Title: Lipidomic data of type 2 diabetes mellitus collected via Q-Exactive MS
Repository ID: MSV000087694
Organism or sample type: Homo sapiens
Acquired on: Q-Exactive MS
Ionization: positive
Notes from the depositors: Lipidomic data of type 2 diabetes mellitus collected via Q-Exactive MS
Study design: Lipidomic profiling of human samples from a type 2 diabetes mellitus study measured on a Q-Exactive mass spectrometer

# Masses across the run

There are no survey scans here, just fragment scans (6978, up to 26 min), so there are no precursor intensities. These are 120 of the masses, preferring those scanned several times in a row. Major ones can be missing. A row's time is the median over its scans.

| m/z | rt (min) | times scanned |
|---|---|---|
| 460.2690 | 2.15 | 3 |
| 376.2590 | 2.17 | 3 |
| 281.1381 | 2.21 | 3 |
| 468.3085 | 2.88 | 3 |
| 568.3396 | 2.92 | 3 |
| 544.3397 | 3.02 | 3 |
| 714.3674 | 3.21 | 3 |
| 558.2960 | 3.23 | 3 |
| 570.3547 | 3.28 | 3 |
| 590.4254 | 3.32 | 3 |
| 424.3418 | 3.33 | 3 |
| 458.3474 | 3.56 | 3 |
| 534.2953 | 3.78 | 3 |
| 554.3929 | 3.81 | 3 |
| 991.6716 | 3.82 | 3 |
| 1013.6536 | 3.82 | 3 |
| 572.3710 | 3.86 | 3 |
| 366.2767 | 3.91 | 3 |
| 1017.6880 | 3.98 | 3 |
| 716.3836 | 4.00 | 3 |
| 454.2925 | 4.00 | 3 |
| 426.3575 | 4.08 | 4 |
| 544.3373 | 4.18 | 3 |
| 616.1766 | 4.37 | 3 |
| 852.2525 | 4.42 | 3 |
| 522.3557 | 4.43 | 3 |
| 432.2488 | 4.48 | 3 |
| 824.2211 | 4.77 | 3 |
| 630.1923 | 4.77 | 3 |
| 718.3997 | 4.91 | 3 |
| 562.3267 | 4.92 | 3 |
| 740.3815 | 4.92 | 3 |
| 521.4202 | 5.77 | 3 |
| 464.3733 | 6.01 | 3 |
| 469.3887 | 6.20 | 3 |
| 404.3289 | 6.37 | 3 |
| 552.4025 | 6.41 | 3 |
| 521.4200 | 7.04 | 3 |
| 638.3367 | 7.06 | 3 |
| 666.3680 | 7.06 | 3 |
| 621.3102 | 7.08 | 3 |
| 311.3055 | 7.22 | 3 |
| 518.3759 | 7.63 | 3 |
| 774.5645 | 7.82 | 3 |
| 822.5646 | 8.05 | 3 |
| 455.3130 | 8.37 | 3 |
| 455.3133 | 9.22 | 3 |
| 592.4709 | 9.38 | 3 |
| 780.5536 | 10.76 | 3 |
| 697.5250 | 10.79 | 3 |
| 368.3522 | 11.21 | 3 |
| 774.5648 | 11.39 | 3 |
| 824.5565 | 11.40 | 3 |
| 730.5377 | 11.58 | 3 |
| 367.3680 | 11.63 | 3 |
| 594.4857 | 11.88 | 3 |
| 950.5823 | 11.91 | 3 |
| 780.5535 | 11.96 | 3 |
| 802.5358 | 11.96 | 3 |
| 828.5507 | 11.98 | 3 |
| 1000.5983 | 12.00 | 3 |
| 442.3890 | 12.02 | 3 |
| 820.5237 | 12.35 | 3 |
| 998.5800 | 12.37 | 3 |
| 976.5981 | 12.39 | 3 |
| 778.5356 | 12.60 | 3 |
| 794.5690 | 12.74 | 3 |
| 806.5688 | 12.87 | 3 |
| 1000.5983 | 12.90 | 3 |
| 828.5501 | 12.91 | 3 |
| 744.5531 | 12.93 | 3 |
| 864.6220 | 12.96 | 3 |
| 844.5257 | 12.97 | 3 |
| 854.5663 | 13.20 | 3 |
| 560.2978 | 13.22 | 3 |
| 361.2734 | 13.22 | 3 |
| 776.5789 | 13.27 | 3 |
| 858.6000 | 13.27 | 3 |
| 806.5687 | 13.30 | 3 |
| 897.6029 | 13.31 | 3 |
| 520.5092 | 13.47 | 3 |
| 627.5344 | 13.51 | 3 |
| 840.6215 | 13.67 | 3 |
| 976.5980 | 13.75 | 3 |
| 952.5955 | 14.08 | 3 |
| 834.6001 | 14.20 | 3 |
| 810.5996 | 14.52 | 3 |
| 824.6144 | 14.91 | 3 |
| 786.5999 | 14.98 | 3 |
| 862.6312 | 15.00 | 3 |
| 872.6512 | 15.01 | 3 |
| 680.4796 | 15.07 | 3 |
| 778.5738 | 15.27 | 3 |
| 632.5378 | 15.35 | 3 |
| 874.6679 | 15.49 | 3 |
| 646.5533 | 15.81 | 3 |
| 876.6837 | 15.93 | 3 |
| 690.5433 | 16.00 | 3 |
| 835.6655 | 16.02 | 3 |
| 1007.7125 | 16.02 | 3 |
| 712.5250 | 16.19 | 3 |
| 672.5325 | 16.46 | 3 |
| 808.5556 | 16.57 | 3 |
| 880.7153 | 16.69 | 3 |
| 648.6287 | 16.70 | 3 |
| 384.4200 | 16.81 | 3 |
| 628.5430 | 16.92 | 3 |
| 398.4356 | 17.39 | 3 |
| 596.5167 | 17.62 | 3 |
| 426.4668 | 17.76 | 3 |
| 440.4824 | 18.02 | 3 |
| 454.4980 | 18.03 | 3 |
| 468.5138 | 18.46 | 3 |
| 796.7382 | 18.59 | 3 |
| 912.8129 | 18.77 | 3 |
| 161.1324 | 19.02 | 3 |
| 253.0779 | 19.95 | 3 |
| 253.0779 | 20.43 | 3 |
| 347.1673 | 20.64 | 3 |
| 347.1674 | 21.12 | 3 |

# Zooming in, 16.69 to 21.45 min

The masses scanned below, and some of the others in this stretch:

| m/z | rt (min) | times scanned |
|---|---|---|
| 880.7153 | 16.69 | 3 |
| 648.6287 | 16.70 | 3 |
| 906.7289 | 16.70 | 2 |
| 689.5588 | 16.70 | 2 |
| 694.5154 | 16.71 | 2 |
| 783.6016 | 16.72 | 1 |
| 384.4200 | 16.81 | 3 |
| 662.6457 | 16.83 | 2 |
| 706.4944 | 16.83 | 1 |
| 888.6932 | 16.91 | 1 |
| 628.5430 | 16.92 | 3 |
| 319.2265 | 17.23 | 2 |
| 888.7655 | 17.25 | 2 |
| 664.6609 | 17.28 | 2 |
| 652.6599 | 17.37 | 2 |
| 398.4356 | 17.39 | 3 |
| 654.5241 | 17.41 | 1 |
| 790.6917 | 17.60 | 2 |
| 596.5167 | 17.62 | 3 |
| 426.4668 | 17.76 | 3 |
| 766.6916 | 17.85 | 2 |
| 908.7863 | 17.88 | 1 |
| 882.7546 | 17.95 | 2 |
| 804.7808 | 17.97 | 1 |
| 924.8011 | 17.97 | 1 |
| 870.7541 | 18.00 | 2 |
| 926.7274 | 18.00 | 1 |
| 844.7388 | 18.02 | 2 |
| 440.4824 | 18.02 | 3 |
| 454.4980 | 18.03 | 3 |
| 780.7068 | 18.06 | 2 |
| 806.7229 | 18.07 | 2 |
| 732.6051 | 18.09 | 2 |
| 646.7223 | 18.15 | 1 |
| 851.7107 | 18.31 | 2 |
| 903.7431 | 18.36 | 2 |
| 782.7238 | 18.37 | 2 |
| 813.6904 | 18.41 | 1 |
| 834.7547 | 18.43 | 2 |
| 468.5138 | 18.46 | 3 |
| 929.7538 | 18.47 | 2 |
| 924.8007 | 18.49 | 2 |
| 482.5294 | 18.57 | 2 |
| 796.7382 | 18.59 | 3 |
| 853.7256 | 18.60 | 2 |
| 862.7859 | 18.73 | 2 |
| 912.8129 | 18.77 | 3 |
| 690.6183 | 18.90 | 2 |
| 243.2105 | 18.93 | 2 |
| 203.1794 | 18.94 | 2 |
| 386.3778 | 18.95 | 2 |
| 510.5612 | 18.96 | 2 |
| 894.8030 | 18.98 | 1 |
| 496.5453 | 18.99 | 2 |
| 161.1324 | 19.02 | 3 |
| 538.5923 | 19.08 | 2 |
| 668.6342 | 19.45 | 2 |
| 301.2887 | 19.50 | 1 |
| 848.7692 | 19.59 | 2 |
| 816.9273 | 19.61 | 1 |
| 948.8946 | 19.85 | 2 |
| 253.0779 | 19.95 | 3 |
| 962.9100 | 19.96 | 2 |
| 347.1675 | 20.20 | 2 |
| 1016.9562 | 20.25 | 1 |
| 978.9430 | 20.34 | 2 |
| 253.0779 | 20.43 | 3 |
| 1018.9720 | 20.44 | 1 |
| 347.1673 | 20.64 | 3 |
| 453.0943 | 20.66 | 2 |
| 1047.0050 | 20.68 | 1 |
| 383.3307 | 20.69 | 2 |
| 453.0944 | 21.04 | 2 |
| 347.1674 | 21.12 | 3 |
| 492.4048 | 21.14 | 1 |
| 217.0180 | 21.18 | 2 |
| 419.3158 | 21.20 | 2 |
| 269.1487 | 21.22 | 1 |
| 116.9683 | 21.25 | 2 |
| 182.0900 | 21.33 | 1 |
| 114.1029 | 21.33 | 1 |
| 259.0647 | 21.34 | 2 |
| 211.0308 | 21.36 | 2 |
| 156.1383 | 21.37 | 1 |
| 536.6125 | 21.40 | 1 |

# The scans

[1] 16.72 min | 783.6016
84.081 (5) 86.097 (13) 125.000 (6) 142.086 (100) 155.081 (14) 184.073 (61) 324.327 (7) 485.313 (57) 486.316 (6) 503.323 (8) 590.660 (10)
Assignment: Low-mass fragments fit 142.086 C7H12NO2+, 86.097 C5H12N+. No formula scored well. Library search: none.

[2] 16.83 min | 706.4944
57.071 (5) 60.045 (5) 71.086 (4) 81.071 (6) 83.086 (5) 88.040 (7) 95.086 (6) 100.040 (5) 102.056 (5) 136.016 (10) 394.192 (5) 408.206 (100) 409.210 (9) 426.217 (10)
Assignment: Low-mass fragments fit 95.086 C7H11+, 88.040 C3H6NO2+, 81.071 C6H9+. No formula scored well. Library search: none.

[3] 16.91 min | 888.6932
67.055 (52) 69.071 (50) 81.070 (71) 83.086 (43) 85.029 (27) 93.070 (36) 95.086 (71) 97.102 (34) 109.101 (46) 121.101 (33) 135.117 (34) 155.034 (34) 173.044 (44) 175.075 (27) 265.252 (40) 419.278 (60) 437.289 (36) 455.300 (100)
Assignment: Low-mass fragments fit 135.117 C10H15+, 121.101 C9H13+, 109.101 C8H13+, 97.102 C7H13+, 95.086 C7H11+, 93.070 C7H9+, 85.029 C4H5O2+, 83.086 C6H11+, 81.070 C6H9+, 69.071 C5H9+. No formula scored well. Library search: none.

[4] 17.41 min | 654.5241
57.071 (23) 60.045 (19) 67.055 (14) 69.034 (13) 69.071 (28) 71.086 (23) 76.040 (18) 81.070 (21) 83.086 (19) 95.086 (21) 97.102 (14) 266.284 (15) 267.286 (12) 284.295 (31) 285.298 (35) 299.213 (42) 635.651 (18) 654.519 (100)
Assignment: Low-mass fragments fit 97.102 C7H13+, 95.086 C7H11+, 83.086 C6H11+, 81.070 C6H9+, 76.040 C2H6NO2+, 71.086 C5H11+, 69.071 C5H9+, 67.055 C5H7+. No formula scored well. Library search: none.

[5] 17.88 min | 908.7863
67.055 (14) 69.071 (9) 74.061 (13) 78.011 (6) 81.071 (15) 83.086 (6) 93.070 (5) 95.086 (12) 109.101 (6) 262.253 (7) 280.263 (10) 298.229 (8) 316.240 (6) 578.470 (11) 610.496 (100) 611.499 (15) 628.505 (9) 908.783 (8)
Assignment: Low-mass fragments fit 109.101 C8H13+, 95.086 C7H11+, 83.086 C6H11+, 81.071 C6H9+, 74.061 C3H8NO+, 69.071 C5H9+. No formula scored well. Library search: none.

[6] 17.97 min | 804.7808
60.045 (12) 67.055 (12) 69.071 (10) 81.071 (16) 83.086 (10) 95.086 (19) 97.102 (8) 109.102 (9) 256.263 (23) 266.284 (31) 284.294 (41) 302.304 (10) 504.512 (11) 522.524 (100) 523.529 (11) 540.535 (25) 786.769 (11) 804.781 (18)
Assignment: Low-mass fragments fit 109.102 C8H13+, 97.102 C7H13+, 95.086 C7H11+, 83.086 C6H11+, 81.071 C6H9+, 69.071 C5H9+, 67.055 C5H7+. No formula scored well. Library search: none.

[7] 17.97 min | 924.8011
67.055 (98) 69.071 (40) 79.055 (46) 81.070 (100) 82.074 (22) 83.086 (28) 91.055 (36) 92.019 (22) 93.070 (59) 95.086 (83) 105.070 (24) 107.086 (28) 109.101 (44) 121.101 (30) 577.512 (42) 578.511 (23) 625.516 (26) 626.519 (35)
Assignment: Ion formula probably C59H106NO6+.
Peaks:
  67.055 C5H7+
  69.071 C5H9+
  79.055 C6H7+
  81.070 C6H9+
  83.086 C6H11+
  91.055 C7H7+
  93.070 C7H9+
  95.086 C7H11+
  105.070 C8H9+
  107.086 C8H11+
  109.101 C8H13+
  121.101 C9H13+

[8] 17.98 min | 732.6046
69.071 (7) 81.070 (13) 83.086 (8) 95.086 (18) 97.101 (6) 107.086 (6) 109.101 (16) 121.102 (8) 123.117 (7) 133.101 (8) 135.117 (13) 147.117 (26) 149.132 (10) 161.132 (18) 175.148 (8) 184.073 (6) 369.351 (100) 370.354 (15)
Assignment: Low-mass fragments fit 135.117 C10H15+, 133.101 C10H13+, 123.117 C9H15+, 121.102 C9H13+, 109.101 C8H13+, 107.086 C8H11+, 97.101 C7H13+, 95.086 C7H11+, 83.086 C6H11+, 81.070 C6H9+. No formula scored well. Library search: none.

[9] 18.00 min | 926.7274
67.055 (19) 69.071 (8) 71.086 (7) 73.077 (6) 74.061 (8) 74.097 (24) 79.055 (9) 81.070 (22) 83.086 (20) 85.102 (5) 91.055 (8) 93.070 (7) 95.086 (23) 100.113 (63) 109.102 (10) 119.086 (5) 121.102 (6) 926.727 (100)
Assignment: Composition C59H98NaO6+; not identified further. What was isolated is the M+1 isotope of that ion.

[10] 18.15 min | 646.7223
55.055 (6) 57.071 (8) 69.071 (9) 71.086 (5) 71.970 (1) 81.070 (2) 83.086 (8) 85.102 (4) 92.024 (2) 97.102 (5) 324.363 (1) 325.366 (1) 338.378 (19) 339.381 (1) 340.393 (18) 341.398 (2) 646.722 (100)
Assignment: Low-mass fragments fit 97.102 C7H13+, 85.102 C6H13+, 83.086 C6H11+, 81.070 C6H9+, 71.086 C5H11+. No formula scored well. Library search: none.

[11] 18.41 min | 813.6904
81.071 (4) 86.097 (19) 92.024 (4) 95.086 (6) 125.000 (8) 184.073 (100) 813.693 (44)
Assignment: Low-mass fragments fit 95.086 C7H11+, 86.097 C5H12N+. No formula scored well. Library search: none.

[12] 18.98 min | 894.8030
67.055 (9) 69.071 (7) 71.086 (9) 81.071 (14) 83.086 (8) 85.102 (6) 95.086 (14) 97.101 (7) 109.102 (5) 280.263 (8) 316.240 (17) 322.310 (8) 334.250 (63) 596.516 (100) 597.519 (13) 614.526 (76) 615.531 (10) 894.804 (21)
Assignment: Low-mass fragments fit 109.102 C8H13+, 97.101 C7H13+, 95.086 C7H11+, 85.102 C6H13+, 83.086 C6H11+, 81.071 C6H9+, 71.086 C5H11+, 69.071 C5H9+, 67.055 C5H7+. No formula scored well. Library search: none.

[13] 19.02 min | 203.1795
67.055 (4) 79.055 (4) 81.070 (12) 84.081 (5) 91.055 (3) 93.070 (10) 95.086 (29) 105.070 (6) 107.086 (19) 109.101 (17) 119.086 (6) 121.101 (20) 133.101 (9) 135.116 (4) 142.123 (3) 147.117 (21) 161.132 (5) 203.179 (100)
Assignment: Neutral losses: C3H6 to 161.132, C4H8 to 147.117, C5H8 to 135.116. Low-mass fragments fit 121.101 C9H13+, 119.086 C9H11+, 109.101 C8H13+, 107.086 C8H11+, 105.070 C8H9+, 95.086 C7H11+, 93.070 C7H9+, 91.055 C7H7+, 81.070 C6H9+, 79.055 C6H7+, 67.055 C5H7+. No formula scored well. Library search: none.

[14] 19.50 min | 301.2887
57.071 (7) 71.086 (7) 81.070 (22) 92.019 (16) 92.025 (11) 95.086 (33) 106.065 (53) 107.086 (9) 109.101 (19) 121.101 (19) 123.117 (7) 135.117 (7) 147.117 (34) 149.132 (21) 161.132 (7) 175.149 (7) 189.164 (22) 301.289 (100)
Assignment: Composition C22H37+; not identified further.
Peaks:
  57.071 C4H9+
  71.086 C5H11+
  81.070 C6H9+
  95.086 C7H11+
  107.086 C8H11+
  109.101 C8H13+
  121.101 C9H13+
  123.117 C9H15+
  135.117 C10H15+
  147.117 C11H15+
  149.132 C11H17+
  161.132 C12H17+
  175.149 C13H19+
  189.164 C14H21+
  301.289 precursor

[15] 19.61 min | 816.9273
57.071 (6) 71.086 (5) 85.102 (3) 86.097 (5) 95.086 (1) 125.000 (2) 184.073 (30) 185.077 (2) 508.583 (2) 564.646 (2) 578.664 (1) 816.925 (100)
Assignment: Low-mass fragments fit 86.097 C5H12N+, 85.102 C6H13+. No formula scored well. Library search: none.

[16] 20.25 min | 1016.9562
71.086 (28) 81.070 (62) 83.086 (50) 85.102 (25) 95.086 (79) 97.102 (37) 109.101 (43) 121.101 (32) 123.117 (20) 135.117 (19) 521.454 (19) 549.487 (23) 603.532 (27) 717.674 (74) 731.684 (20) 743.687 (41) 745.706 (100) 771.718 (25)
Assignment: Composition C65H126NO6+; not identified further. Class: Glycerolipids.
Peaks:
  71.086 C5H11+
  81.070 C6H9+
  83.086 C6H11+
  85.102 C6H13+
  95.086 C7H11+
  97.102 C7H13+
  109.101 C8H13+
  121.101 C9H13+
  123.117 C9H15+
  135.117 C10H15+

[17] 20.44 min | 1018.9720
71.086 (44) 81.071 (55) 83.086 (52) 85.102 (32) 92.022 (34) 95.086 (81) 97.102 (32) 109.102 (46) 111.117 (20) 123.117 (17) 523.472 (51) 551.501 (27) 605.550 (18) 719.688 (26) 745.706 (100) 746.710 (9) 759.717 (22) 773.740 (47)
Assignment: Composition C65H128NO6+; not identified further. Class: Glycerolipids.
Peaks:
  71.086 C5H11+
  81.071 C6H9+
  83.086 C6H11+
  85.102 C6H13+
  95.086 C7H11+
  97.102 C7H13+
  109.102 C8H13+
  111.117 C8H15+
  123.117 C9H15+
  605.550 C39H73O4+
  773.740 C51H97O4+

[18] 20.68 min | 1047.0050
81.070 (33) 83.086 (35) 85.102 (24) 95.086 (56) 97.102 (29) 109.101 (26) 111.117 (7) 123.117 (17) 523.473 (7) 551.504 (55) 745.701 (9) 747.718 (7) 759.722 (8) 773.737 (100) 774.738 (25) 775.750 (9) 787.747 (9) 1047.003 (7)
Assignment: Composition C67H132NO6+; not identified further. Class: Glycerolipids.
Peaks:
  81.070 C6H9+
  83.086 C6H11+
  85.102 C6H13+
  95.086 C7H11+
  97.102 C7H13+
  109.101 C8H13+
  111.117 C8H15+
  123.117 C9H15+
  1047.003 precursor

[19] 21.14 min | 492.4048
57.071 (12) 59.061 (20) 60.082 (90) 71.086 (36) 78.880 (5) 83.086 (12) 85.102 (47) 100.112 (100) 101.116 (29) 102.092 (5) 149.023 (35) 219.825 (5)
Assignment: Ion formula probably C30H54NO4+. The call may need more than this one scan.
Peaks:
  57.071 C4H9+
  71.086 C5H11+
  83.086 C6H11+
  85.102 C6H13+
  149.023 C8H5O3+

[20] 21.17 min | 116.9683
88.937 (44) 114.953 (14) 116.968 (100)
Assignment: Likely inorganic or metal-containing ion.

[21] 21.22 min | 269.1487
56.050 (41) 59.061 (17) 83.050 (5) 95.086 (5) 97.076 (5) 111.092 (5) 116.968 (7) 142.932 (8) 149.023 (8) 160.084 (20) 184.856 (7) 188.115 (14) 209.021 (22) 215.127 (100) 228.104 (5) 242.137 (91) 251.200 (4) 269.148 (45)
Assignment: Low-mass fragments fit 111.092 C6H11N2+, 95.086 C7H11+. No formula scored well. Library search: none.

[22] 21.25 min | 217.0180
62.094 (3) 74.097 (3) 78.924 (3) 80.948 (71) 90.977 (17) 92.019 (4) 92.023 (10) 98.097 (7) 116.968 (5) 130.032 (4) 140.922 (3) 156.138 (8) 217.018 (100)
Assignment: Likely inorganic or metal-containing ion. A better scan would help confirm this.

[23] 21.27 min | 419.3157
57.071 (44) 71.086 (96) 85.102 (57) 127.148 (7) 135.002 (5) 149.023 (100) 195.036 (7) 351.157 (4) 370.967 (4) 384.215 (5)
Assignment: C26H43O4+; most likely C26H42O4 as [M+H]+. No structure assigned. Class: Benzene and substituted derivatives.
Peaks:
  57.071 C4H9+
  71.086 C5H11+
  85.102 C6H13+
  127.148 C9H19+
  149.023 C8H5O3+

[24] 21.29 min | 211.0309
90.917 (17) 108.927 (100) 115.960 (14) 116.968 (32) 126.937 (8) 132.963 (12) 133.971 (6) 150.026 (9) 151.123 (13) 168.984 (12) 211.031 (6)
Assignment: Likely inorganic or metal-containing ion.

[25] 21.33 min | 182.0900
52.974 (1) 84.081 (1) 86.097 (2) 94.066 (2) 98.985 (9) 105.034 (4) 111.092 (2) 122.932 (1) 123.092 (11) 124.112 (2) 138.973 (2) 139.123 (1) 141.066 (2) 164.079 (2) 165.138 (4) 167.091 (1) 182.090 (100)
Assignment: Composition C6H13N3NaO2+; not identified further. This ion alone may not settle the call.

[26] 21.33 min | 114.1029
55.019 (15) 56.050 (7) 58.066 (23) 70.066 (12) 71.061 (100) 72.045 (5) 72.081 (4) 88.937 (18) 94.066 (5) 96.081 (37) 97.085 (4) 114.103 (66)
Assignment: C5H12N3+; most likely C5H11N3 as [M+H]+. No structure assigned.
Peaks:
  56.050 C3H6N+ (C2H6N2 lost)
  58.066 C3H8N+ (C2H4N2 lost)
  70.066 C4H8N+ (CH4N2 lost)
  71.061 C3H7N2+ (C2H5N lost)
  72.081 C4H10N+ (CH2N2 lost)
  114.103 precursor

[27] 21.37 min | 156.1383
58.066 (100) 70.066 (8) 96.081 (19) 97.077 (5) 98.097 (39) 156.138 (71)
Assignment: [M+H]+ of C9H17NO; best candidate, uncertain: Triacetonamine, CC1(C)CC(=O)CC(C)(C)N1.
Ranked candidates for C9H17NO [M+H]+:
  Triacetonamine, CC1(C)CC(=O)CC(C)(C)N1 (0.66)
  not listed (0.34)
Peaks:
  58.066 C3H8N+ (C6H10O lost)
  70.066 C4H8N+ (C5H10O lost)
  96.081 C6H10N+ (C3H8O lost)
  98.097 C6H12N+ (C3H6O lost)
  156.138 precursor

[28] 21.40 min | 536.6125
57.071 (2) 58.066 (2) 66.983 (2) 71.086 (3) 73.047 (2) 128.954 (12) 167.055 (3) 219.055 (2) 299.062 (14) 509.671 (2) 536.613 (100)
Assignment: Likely siloxane background ion.

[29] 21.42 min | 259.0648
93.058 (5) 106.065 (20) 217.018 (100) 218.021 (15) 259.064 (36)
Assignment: Neutral losses: C3H6 to 217.018. Low-mass fragments fit 106.065 C7H8N+. No formula scored well. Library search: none.

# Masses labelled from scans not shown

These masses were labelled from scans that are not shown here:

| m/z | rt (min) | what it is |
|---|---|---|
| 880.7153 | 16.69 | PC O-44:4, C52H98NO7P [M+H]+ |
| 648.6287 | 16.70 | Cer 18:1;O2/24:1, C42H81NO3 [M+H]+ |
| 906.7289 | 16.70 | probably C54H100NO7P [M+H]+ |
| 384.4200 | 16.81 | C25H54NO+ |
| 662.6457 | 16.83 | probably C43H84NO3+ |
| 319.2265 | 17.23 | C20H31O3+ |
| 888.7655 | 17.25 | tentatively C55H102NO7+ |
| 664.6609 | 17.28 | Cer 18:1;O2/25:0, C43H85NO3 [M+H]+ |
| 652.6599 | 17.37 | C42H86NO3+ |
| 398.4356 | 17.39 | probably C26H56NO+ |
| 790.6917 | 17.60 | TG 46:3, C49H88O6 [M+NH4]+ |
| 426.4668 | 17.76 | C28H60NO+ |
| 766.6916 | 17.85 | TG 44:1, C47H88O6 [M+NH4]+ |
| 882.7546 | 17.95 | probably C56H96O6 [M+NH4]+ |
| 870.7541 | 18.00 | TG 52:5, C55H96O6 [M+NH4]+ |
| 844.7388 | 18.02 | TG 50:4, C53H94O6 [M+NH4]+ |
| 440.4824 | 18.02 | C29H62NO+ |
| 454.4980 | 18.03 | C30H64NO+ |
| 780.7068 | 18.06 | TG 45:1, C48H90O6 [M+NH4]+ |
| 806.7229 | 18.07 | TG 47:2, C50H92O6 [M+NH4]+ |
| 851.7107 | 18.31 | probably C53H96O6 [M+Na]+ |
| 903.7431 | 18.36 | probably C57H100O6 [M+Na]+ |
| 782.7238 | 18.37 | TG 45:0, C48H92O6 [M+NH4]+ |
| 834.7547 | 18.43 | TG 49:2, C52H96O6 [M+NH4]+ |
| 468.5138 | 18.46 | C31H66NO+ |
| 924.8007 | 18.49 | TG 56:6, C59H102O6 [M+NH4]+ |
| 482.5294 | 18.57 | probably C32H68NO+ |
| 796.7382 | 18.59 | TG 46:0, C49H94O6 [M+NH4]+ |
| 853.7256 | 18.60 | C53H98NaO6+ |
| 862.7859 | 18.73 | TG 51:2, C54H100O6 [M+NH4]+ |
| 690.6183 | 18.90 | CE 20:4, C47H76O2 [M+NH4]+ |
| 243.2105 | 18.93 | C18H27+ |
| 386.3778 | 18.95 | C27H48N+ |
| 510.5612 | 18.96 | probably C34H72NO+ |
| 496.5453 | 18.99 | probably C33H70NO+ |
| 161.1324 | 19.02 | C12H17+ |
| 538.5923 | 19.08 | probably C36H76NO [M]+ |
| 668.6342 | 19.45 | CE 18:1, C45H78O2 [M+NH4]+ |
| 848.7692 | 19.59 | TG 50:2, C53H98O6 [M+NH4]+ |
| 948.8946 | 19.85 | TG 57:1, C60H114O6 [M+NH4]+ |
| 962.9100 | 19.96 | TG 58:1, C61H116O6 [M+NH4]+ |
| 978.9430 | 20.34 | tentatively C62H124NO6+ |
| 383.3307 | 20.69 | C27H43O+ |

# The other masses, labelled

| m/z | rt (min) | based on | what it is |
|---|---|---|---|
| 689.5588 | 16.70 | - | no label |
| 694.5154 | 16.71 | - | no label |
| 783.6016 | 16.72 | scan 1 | no label |
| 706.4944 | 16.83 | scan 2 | no label |
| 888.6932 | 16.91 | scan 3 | no label |
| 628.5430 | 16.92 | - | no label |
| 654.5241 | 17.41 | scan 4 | no label |
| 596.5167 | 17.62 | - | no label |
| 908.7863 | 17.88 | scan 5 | no label |
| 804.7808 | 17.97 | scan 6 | no label |
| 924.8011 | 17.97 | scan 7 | tentatively C59H106NO6+ |
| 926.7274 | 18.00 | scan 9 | perhaps an isotope peak of C59H98NaO6+ |
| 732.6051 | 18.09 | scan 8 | no label |
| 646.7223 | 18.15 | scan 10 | no label |
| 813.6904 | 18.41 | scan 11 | no label |
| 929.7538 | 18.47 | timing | probably [M+Na]+ of the molecule that gives 924.8007 (TG 56:6) |
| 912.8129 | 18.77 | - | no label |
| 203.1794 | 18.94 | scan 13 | no label |
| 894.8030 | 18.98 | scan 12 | no label |
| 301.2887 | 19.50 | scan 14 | C22H37+ |
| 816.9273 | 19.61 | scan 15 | no label |
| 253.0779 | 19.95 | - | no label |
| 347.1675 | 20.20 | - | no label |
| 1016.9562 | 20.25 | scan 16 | C65H126NO6+ |
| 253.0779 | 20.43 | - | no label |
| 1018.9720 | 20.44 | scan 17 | C65H128NO6+ |
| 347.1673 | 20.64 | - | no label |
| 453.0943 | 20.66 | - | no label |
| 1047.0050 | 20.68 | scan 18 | C67H132NO6+ |
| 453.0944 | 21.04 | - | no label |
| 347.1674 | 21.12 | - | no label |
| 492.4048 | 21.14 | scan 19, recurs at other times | tentatively C30H54NO4+ (perhaps background, or a peak's tail) |
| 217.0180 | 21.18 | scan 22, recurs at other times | probably an inorganic or metal-containing ion (perhaps background, or a peak's tail) |
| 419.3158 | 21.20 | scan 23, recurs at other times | probably C26H42O4 [M+H]+ (perhaps background, or a peak's tail) |
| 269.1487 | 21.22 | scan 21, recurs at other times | no label (perhaps background, or a peak's tail) |
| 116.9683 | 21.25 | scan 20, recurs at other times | probably an inorganic or metal-containing ion (perhaps background, or a peak's tail) |
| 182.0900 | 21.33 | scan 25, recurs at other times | probably C6H13N3NaO2+ (perhaps background, or a peak's tail) |
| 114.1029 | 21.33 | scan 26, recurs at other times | probably C5H11N3 [M+H]+ (perhaps background, or a peak's tail) |
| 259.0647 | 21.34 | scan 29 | no label |
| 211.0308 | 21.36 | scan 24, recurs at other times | probably an inorganic or metal-containing ion (perhaps background, or a peak's tail) |
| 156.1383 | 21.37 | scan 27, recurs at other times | tentatively Triacetonamine, C9H17NO [M+H]+, usually a lab contaminant (perhaps background, or a peak's tail) |
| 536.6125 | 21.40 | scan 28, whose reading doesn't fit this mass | no label |

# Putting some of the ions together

- At 18.49 min, 2 masses probably come from one molecule, TG 56:6 (C59H102O6): 924.8007 [M+NH4]+ and 929.7538 [M+Na]+.